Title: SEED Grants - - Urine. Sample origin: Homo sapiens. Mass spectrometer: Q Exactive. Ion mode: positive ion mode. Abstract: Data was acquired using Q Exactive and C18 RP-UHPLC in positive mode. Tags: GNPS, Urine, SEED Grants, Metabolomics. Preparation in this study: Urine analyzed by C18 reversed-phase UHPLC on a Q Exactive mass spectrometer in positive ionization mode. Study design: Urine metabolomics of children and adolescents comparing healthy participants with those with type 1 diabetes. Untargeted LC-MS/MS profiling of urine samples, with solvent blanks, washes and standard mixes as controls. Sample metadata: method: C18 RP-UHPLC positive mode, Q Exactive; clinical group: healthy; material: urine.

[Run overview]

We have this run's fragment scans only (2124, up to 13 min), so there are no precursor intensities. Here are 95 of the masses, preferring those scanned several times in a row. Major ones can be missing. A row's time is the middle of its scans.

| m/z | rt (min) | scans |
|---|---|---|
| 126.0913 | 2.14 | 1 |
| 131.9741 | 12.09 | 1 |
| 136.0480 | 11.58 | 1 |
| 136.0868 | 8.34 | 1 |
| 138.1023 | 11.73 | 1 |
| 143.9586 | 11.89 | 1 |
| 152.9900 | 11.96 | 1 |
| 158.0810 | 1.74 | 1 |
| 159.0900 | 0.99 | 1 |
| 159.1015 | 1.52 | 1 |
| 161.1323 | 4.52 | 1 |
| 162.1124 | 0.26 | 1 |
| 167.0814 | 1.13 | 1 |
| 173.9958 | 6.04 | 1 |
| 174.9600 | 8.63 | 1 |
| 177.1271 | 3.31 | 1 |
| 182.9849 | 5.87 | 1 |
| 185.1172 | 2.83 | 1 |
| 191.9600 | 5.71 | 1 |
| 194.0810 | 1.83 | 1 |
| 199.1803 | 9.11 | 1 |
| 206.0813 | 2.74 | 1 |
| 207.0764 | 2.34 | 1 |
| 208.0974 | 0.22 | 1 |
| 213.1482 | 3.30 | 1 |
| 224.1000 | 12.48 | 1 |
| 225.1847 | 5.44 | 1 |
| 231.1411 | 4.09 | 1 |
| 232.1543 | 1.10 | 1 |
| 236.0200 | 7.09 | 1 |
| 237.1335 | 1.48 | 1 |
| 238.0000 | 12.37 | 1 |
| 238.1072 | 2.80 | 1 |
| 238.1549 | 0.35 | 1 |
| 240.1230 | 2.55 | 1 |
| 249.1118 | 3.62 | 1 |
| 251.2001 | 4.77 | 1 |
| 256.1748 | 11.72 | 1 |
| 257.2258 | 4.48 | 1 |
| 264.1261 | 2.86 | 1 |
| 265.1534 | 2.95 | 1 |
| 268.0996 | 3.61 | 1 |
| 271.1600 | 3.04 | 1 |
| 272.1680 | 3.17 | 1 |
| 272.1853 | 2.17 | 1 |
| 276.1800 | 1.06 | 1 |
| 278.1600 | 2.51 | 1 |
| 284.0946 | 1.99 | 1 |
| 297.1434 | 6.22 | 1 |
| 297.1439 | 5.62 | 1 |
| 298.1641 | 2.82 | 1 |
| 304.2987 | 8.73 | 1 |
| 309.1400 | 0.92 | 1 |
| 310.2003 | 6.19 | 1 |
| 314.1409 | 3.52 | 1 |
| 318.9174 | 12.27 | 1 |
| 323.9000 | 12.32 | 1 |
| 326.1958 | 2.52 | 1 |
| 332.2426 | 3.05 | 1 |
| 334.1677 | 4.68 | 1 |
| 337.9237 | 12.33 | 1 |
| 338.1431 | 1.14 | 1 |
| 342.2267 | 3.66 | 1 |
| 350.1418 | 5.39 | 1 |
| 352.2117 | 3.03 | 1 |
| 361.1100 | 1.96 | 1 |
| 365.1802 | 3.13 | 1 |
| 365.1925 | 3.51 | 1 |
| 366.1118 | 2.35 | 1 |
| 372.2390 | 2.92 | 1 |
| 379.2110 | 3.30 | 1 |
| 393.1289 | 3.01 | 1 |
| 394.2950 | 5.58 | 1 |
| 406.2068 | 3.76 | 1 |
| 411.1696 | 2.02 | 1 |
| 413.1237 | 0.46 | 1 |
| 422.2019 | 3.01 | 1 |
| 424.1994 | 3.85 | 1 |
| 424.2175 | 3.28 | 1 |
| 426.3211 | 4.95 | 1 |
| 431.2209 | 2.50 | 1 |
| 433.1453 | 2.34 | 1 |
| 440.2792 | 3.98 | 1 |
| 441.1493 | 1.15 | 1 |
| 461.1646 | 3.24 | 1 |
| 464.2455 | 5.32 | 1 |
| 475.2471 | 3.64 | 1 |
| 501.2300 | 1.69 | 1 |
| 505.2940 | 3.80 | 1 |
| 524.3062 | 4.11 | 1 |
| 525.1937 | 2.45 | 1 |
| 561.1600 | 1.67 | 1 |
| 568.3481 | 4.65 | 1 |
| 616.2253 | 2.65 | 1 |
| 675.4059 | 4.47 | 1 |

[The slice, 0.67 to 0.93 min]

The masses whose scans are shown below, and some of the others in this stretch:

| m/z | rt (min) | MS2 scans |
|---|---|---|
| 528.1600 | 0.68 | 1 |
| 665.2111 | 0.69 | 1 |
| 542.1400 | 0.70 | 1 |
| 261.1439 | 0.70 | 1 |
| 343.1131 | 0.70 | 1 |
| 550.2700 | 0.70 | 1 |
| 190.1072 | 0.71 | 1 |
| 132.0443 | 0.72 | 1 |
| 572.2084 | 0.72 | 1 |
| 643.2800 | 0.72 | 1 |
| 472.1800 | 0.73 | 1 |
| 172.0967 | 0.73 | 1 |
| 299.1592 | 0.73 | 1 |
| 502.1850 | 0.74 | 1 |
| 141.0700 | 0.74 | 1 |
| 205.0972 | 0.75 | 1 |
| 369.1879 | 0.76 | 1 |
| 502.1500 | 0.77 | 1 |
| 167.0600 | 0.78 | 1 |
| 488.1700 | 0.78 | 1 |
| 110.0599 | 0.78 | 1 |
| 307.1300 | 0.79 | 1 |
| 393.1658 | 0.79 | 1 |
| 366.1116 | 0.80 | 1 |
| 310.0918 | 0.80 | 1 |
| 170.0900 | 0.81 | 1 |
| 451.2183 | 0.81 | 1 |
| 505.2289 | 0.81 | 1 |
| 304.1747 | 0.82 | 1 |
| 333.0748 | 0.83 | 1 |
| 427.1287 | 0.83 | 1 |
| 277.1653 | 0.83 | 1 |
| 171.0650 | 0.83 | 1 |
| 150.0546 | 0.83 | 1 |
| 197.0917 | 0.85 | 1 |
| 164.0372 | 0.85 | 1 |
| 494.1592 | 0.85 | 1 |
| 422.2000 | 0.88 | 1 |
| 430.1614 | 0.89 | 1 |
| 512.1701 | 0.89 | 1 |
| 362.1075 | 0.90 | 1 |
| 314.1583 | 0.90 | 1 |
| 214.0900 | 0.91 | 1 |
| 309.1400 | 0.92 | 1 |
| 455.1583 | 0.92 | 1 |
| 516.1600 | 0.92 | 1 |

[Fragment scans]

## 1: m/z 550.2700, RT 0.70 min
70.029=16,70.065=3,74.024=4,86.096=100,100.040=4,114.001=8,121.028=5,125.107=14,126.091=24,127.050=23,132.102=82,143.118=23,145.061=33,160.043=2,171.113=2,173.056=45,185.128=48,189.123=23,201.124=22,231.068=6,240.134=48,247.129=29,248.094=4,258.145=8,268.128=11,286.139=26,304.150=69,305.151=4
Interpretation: Fragments with one fitting formula: 173.056 C6H9N2O4+, 145.061 C5H9N2O3+, 143.118 C7H15N2O+, 132.102 C6H14NO2+, 127.050 C5H7N2O2+, 126.091 C7H12NO+, 125.107 C7H13N2+, 86.096 C5H12N+, 70.029 C3H4NO+.

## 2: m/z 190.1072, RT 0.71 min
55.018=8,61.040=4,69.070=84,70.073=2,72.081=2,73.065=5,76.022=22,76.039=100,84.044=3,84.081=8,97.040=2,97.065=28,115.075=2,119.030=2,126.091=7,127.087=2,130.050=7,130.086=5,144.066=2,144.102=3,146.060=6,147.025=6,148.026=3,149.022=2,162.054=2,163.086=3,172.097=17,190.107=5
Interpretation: The ion is C8H16NO4+. Likely class: Carboxylic acids and derivatives.
Annotated peaks: m/z 55.018 C3H3O+; m/z 69.070 C5H9+; m/z 73.065 C4H9O+; m/z 76.039 C2H6NO2+; m/z 84.081 C5H10N+; m/z 97.065 C6H9O+ loss of C2H7NO3; m/z 126.091 C7H12NO+ loss of CH2O2 + H2O; m/z 130.050 C5H8NO3+ loss of C3H8O; m/z 130.086 C6H12NO2+ loss of C2H4O2; m/z 172.097 C8H14NO3+ loss of H2O; m/z 190.107 C8H16NO4+ (precursor)

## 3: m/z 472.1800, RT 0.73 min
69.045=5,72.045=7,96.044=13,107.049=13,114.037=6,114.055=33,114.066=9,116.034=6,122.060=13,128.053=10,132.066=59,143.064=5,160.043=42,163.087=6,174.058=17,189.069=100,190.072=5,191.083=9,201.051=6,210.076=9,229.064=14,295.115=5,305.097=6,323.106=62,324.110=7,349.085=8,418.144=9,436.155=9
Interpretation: Ion C21H30NO11+, likely [M+H]+ of C21H29NO11; structure open. A better scan would help confirm this.
Annotated peaks: m/z 72.045 C3H6NO+; m/z 96.044 C5H6NO+; m/z 107.049 C7H7O+; m/z 114.055 C5H8NO2+; m/z 116.034 C4H6NO3+; m/z 122.060 C7H8NO+; m/z 132.066 C5H10NO3+; m/z 189.069 C15H9+; m/z 210.076 C10H12NO4+; m/z 229.064 C17H9O+

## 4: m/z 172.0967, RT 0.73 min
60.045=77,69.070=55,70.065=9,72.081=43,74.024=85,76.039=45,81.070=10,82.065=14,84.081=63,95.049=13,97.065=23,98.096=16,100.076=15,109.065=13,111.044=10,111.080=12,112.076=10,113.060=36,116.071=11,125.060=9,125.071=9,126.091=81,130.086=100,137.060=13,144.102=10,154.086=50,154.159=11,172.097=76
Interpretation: The ion is C8H14NO3+.
Annotated peaks: m/z 60.045 C2H6NO+; m/z 69.070 C5H9+; m/z 70.065 C4H8N+; m/z 72.081 C4H10N+; m/z 74.024 C2H4NO2+ loss of C6H10O; m/z 76.039 C2H6NO2+ loss of C6H8O; m/z 81.070 C6H9+ loss of C2H5NO3; m/z 82.065 C5H8N+ loss of C3H6O3; m/z 84.081 C5H10N+ loss of C3H4O3; m/z 95.049 C6H7O+ loss of C2H7NO2; m/z 97.065 C6H9O+ loss of C2H5NO2; m/z 98.096 C6H12N+ loss of C2H2O3; m/z 100.076 C5H10NO+ loss of C3H4O2; m/z 109.065 C7H9O+ loss of CH5NO2; m/z 111.044 C6H7O2+ loss of C2H7NO; m/z 111.080 C7H11O+ loss of CH3NO2; m/z 112.076 C6H10NO+ loss of C2H4O2; m/z 113.060 C6H9O2+ loss of C2H5NO; m/z 116.071 C5H10NO2+ loss of C3H4O; m/z 125.060 C7H9O2+ loss of CH5NO; m/z 126.091 C7H12NO+ loss of CH2O2; m/z 130.086 C6H12NO2+ loss of C2H2O; m/z 137.060 C8H9O2+ loss of H2O + NH3; m/z 144.102 C7H14NO2+ loss of CO; m/z 154.086 C8H12NO2+ loss of H2O; m/z 172.097 C8H14NO3+ (precursor)

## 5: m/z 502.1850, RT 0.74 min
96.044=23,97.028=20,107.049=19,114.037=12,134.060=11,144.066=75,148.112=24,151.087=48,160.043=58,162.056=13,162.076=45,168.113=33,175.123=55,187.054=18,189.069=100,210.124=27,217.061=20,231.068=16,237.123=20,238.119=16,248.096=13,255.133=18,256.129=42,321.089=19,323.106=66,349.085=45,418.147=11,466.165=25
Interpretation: Losses from the precursor: 2 H2O to 466.165. Fragments with one fitting formula: 168.113 C8H14N3O+, 151.087 C8H11N2O+, 148.112 C10H14N+, 144.066 C6H10NO3+, 107.049 C7H7O+, 97.028 C5H5O2+, 96.044 C5H6NO+. Tentative formulas, best first: C21H32N3O9S+ 0.15.

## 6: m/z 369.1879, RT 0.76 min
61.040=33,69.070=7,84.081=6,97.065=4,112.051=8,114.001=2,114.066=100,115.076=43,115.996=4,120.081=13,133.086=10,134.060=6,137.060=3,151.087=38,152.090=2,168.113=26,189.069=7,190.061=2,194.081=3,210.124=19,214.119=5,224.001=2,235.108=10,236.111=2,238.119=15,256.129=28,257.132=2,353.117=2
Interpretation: Fragments with one fitting formula: 151.087 C8H11N2O+, 120.081 C8H10N+, 115.076 C6H11O2+, 84.081 C5H10N+, 69.070 C5H9+. Tentative formulas, best first: C15H25N6O5+ 0.16.

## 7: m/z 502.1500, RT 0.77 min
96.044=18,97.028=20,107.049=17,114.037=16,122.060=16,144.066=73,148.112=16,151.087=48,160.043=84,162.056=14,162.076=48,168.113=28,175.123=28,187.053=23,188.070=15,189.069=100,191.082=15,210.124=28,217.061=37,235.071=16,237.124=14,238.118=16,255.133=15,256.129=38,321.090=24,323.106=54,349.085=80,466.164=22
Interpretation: Fragments with one fitting formula: 151.087 C8H11N2O+, 148.112 C10H14N+, 144.066 C6H10NO3+, 122.060 C7H8NO+, 97.028 C5H5O2+. Tentative formulas, best first: C20H28N3O10S+ 0.16.

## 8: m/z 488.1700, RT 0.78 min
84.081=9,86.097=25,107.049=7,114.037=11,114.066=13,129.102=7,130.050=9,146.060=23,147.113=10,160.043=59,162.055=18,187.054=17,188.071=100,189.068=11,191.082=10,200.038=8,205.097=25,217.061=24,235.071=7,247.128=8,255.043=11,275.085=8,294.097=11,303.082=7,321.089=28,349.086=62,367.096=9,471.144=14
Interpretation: Losses from the precursor: NH3 to 471.144. Tentative formulas, best first: C20H30N3O9S+ 0.59. If C20H30N3O9S+: fragments: 471.144 C20H27N2O9S+, 367.096 C16H19N2O6S+, 321.089 C15H17N2O4S+, 303.082 C11H15N2O8+, 294.097 C14H16NO6+, 275.085 C14H15N2O2S+, 247.128 C10H19N2O5+, 235.071 C11H11N2O4+, 217.061 C11H9N2O3+, 205.097 C11H13N2O2+, 200.038 C8H10NO3S+, 191.082 C10H11N2O2+, 189.068 C7H13N2O2S+, 188.071 C11H10NO2+, 162.055 C9H8NO2+, 160.043 C6H10NO2S+, 147.113 C6H15N2O2+, 146.060 C9H8NO+, 130.050 C5H8NO3+, 129.102 C6H13N2O+, 114.066 C4H8N3O+, 114.037 C5H8NS+, 107.049 C7H7O+, 86.097 C5H12N+, 84.081 C5H10N+.

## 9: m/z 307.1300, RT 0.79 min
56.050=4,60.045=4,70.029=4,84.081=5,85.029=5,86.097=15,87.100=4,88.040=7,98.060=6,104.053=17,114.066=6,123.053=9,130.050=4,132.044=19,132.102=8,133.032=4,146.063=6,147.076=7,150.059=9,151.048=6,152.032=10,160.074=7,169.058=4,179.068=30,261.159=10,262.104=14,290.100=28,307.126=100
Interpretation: Fragments with one fitting formula: 147.076 C5H11N2O3+, 130.050 C5H8NO3+, 114.066 C4H8N3O+, 98.060 C5H8NO+, 88.040 C3H6NO2+, 86.097 C5H12N+, 85.029 C4H5O2+, 84.081 C5H10N+, 70.029 C3H4NO+, 60.045 C2H6NO+, 56.050 C3H6N+.

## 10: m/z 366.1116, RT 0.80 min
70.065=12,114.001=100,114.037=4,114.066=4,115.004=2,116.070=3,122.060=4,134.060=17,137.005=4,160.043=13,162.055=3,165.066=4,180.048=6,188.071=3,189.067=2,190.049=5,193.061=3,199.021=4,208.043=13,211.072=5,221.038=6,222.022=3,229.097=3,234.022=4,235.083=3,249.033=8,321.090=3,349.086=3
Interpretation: C16H19N3O5S, seen as [M+H]+. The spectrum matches Amoxicillin, CC1(C)SC2C(NC(=O)C(N)c3ccc(O)cc3)C(=O)N2C1C(=O)O (MSI level 2). A positional isomer or stereoisomer could give the same spectrum. Class: Organoheterocyclic compounds / Lactams.
Annotated peaks: m/z 70.065 C4H8N+; m/z 114.001 C4H4NOS+; m/z 116.070 C5H10NO2+; m/z 122.060 C7H8NO+ from *C(N)c1ccc(O)cc1; m/z 134.060 C8H8NO+; m/z 137.005 C7H5OS+; m/z 160.043 C6H10NO2S+; m/z 162.055 C9H8NO2+; m/z 165.066 C8H9N2O2+ from *NC(=O)C(N)c1ccc(O)cc1; m/z 180.048 C9H10NOS+; m/z 193.061 C9H9N2O3+; m/z 208.043 C10H10NO2S+; m/z 211.072 C9H11N2O4+; m/z 234.022 C11H8NO3S+; m/z 321.090 C15H17N2O4S+ loss of CH3NO; m/z 349.086 C16H17N2O5S+ loss of NH3

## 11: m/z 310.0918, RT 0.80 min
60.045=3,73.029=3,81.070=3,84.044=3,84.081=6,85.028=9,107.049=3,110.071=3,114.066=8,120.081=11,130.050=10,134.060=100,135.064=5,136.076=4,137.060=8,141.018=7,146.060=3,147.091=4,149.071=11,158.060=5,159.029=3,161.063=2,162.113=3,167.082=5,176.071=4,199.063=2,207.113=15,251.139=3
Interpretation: Tentatively Indoxyl-beta-glucuronide, O=C(O)C1OC(Oc2c[nH]c3ccccc23)C(O)C(O)C1O or a related isomer (C14H15NO7, [M+H]+). Likely class: Organooxygen compounds.
Ranked candidates for C14H15NO7 [M+H]+: 23% Indoxyl-beta-glucuronide, O=C(O)C1OC(Oc2c[nH]c3ccccc23)C(O)C(O)C1O; 5% O=C(Oc1c[nH]c2ccccc12)C1OC(O)(CO)C(O)C1O; 72% something else
Annotated peaks: m/z 84.081 C5H10N+; m/z 85.028 C4H5O2+; m/z 120.081 C8H10N+; m/z 130.050 C5H8NO3+; m/z 134.060 C8H8NO+; m/z 137.060 C8H9O2+; m/z 141.018 C6H5O4+; m/z 158.060 C10H8NO+; m/z 176.071 C10H10NO2+

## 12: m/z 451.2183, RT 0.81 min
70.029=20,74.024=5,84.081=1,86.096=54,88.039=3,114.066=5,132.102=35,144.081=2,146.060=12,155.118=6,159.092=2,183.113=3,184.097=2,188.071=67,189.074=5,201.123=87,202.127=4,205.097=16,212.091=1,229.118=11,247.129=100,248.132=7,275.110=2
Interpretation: Fragments with one fitting formula: 155.118 C8H15N2O+, 86.096 C5H12N+, 74.024 C2H4NO2+, 70.029 C3H4NO+. Tentative formulas, best first: C21H31N4O7+ 0.22.

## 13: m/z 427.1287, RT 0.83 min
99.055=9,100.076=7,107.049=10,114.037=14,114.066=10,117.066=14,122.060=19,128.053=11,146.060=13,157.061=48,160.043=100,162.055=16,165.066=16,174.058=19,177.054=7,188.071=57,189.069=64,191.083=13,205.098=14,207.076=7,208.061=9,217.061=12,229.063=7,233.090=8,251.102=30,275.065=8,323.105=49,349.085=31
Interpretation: Fragments with one fitting formula: 157.061 C6H9N2O3+, 117.066 C4H9N2O2+, 99.055 C4H7N2O+. Tentative formulas, best first: C17H23N4O7S+ 0.11; C15H28N2O8PS+ 0.09.

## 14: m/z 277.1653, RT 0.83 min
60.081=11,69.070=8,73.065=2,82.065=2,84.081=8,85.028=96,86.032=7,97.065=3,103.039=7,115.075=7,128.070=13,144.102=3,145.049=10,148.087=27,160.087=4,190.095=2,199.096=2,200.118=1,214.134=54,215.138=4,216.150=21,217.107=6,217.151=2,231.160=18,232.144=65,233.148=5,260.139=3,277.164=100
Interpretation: Ion C14H21N4O2+, likely [M+H]+ of C14H20N4O2; structure open.
Annotated peaks: m/z 60.081 C3H10N+; m/z 69.070 C5H9+; m/z 84.081 C5H10N+; m/z 85.028 C4H5O2+; m/z 115.075 C6H11O2+; m/z 128.070 C6H10NO2+; m/z 148.087 C8H10N3+; m/z 160.087 C9H10N3+; m/z 214.134 C13H16N3+ loss of CH5NO2; m/z 216.150 C13H18N3+ loss of CH3NO2; m/z 231.160 C13H19N4+ loss of CH2O2; m/z 232.144 C13H18N3O+ loss of CH3NO; m/z 277.164 C14H21N4O2+ (precursor)

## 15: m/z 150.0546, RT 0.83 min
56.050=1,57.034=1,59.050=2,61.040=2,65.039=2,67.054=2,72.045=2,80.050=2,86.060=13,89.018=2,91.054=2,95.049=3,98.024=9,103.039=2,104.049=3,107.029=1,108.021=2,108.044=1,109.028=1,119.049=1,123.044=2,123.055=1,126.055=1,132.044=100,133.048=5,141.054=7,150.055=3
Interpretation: The ion is C8H8NO2+.
Annotated peaks: m/z 98.024 C4H4NO2+ loss of C4H4; m/z 132.044 C8H6NO+ loss of H2O; m/z 150.055 C8H8NO2+ (precursor)

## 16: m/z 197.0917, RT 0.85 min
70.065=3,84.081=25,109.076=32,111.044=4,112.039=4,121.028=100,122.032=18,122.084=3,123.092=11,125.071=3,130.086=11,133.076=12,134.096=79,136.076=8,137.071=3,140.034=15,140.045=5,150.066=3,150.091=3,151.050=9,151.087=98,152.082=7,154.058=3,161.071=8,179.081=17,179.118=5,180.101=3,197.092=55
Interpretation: The ion is C9H13N2O3+.
Annotated peaks: m/z 84.081 C5H10N+; m/z 109.076 C6H9N2+ loss of C3H4O3; m/z 111.044 C6H7O2+ loss of C3H6N2O; m/z 112.039 C5H6NO2+ loss of C4H7NO; m/z 121.028 C7H5O2+ loss of C2H8N2O; m/z 123.092 C7H11N2+ loss of C2H2O3; m/z 130.086 C6H12NO2+ loss of C3HNO; m/z 133.076 C8H9N2+ loss of CH2O2 + H2O; m/z 136.076 C8H10NO+ loss of CH3NO2; m/z 140.034 C6H6NO3+ loss of C3H7N; m/z 151.050 C7H7N2O2+ loss of C2H6O; m/z 151.087 C8H11N2O+ loss of CH2O2; m/z 161.071 C9H9N2O+ loss of 2 H2O; m/z 179.081 C9H11N2O2+ loss of H2O; m/z 197.092 C9H13N2O3+ (precursor)

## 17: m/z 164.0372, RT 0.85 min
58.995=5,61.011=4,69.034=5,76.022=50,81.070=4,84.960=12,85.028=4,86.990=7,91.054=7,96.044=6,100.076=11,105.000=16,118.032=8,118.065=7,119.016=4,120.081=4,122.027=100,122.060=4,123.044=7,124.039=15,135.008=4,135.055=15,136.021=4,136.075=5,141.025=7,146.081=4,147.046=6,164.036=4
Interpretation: The ion is C5H10NO3S+. Likely class: Carboxylic acids and derivatives.
Annotated peaks: m/z 58.995 C2H3S+; m/z 69.034 C4H5O+ loss of CH5NO2S; m/z 76.022 C2H6NS+ loss of C3H4O3; m/z 86.990 C3H3OS+ loss of C2H7NO2; m/z 96.044 C5H6NO+; m/z 100.076 C5H10NO+ loss of O2S; m/z 105.000 C3H5O2S+ loss of C2H5NO; m/z 118.032 C4H8NOS+ loss of CH2O2; m/z 119.016 C4H7O2S+ loss of CH3NO; m/z 122.027 C3H8NO2S+ loss of C2H2O

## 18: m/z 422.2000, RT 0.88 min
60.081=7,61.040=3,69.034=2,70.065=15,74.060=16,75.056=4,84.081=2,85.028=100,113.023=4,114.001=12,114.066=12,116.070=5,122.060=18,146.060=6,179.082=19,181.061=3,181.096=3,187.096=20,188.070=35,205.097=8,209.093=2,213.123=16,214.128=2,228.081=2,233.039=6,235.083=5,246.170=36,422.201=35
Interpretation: Ion formula probably C18H32NO10+.
Annotated peaks: m/z 60.081 C3H10N+; m/z 70.065 C4H8N+; m/z 74.060 C3H8NO+; m/z 85.028 C4H5O2+; m/z 113.023 C5H5O3+; m/z 116.070 C5H10NO2+; m/z 122.060 C7H8NO+; m/z 146.060 C9H8NO+; m/z 187.096 C9H15O4+; m/z 188.070 C11H10NO2+; m/z 246.170 C12H24NO4+; m/z 422.201 C18H32NO10+ (precursor)

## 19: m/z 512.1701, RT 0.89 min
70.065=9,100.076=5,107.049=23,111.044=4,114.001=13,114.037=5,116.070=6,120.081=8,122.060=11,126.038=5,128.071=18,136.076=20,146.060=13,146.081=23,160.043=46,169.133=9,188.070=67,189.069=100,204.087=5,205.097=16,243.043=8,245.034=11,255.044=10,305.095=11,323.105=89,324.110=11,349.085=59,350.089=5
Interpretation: Fragments with one fitting formula: 146.081 C6H12NO3+, 136.076 C8H10NO+, 128.071 C6H10NO2+, 120.081 C8H10N+, 116.070 C5H10NO2+, 100.076 C5H10NO+, 70.065 C4H8N+.

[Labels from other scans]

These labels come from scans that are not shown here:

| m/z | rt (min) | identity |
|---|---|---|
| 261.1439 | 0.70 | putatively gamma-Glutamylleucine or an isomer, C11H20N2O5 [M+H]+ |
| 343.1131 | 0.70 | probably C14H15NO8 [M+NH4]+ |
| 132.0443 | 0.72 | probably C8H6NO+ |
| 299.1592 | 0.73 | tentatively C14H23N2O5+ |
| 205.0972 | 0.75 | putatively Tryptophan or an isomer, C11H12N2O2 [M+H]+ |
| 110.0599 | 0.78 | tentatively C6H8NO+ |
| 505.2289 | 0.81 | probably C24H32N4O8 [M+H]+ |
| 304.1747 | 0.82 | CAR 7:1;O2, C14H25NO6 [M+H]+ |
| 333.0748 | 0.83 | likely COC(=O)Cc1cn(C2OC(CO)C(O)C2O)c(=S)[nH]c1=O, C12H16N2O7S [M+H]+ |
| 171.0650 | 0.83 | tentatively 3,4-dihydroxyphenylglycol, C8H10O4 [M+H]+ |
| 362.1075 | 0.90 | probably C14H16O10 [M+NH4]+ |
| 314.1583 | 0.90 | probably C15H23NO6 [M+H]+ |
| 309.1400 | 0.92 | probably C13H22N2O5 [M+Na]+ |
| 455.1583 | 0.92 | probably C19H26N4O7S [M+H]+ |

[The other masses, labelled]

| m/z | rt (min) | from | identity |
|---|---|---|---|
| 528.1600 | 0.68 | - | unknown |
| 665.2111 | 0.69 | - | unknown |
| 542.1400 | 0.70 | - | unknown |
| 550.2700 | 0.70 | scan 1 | unknown |
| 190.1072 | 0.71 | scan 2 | C8H16NO4+ |
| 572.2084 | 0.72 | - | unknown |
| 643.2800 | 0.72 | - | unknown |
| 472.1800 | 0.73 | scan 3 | probably C21H29NO11 [M+H]+ |
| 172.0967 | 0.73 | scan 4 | C8H14NO3+ |
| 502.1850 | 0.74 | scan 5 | unknown |
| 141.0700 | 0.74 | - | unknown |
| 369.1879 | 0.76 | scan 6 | unknown |
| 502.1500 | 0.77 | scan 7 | unknown |
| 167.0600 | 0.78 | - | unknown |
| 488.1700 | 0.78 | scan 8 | unknown |
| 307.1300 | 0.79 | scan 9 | unknown |
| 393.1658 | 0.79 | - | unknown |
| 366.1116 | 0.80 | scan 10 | putatively Amoxicillin, C16H19N3O5S [M+H]+ |
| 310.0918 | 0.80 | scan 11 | tentatively Indoxyl-beta-glucuronide or an isomer, C14H15NO7 [M+H]+ |
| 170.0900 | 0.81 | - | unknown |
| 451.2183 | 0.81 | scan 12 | unknown |
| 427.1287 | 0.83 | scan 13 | unknown |
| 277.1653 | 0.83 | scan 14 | probably C14H20N4O2 [M+H]+ |
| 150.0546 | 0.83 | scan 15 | C8H8NO2+ |
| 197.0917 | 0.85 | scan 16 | C9H13N2O3+ |
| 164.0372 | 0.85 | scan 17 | C5H10NO3S+ |
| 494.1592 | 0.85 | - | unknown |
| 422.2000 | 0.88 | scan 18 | tentatively C18H32NO10+ |
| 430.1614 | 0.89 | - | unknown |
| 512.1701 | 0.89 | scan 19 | unknown |
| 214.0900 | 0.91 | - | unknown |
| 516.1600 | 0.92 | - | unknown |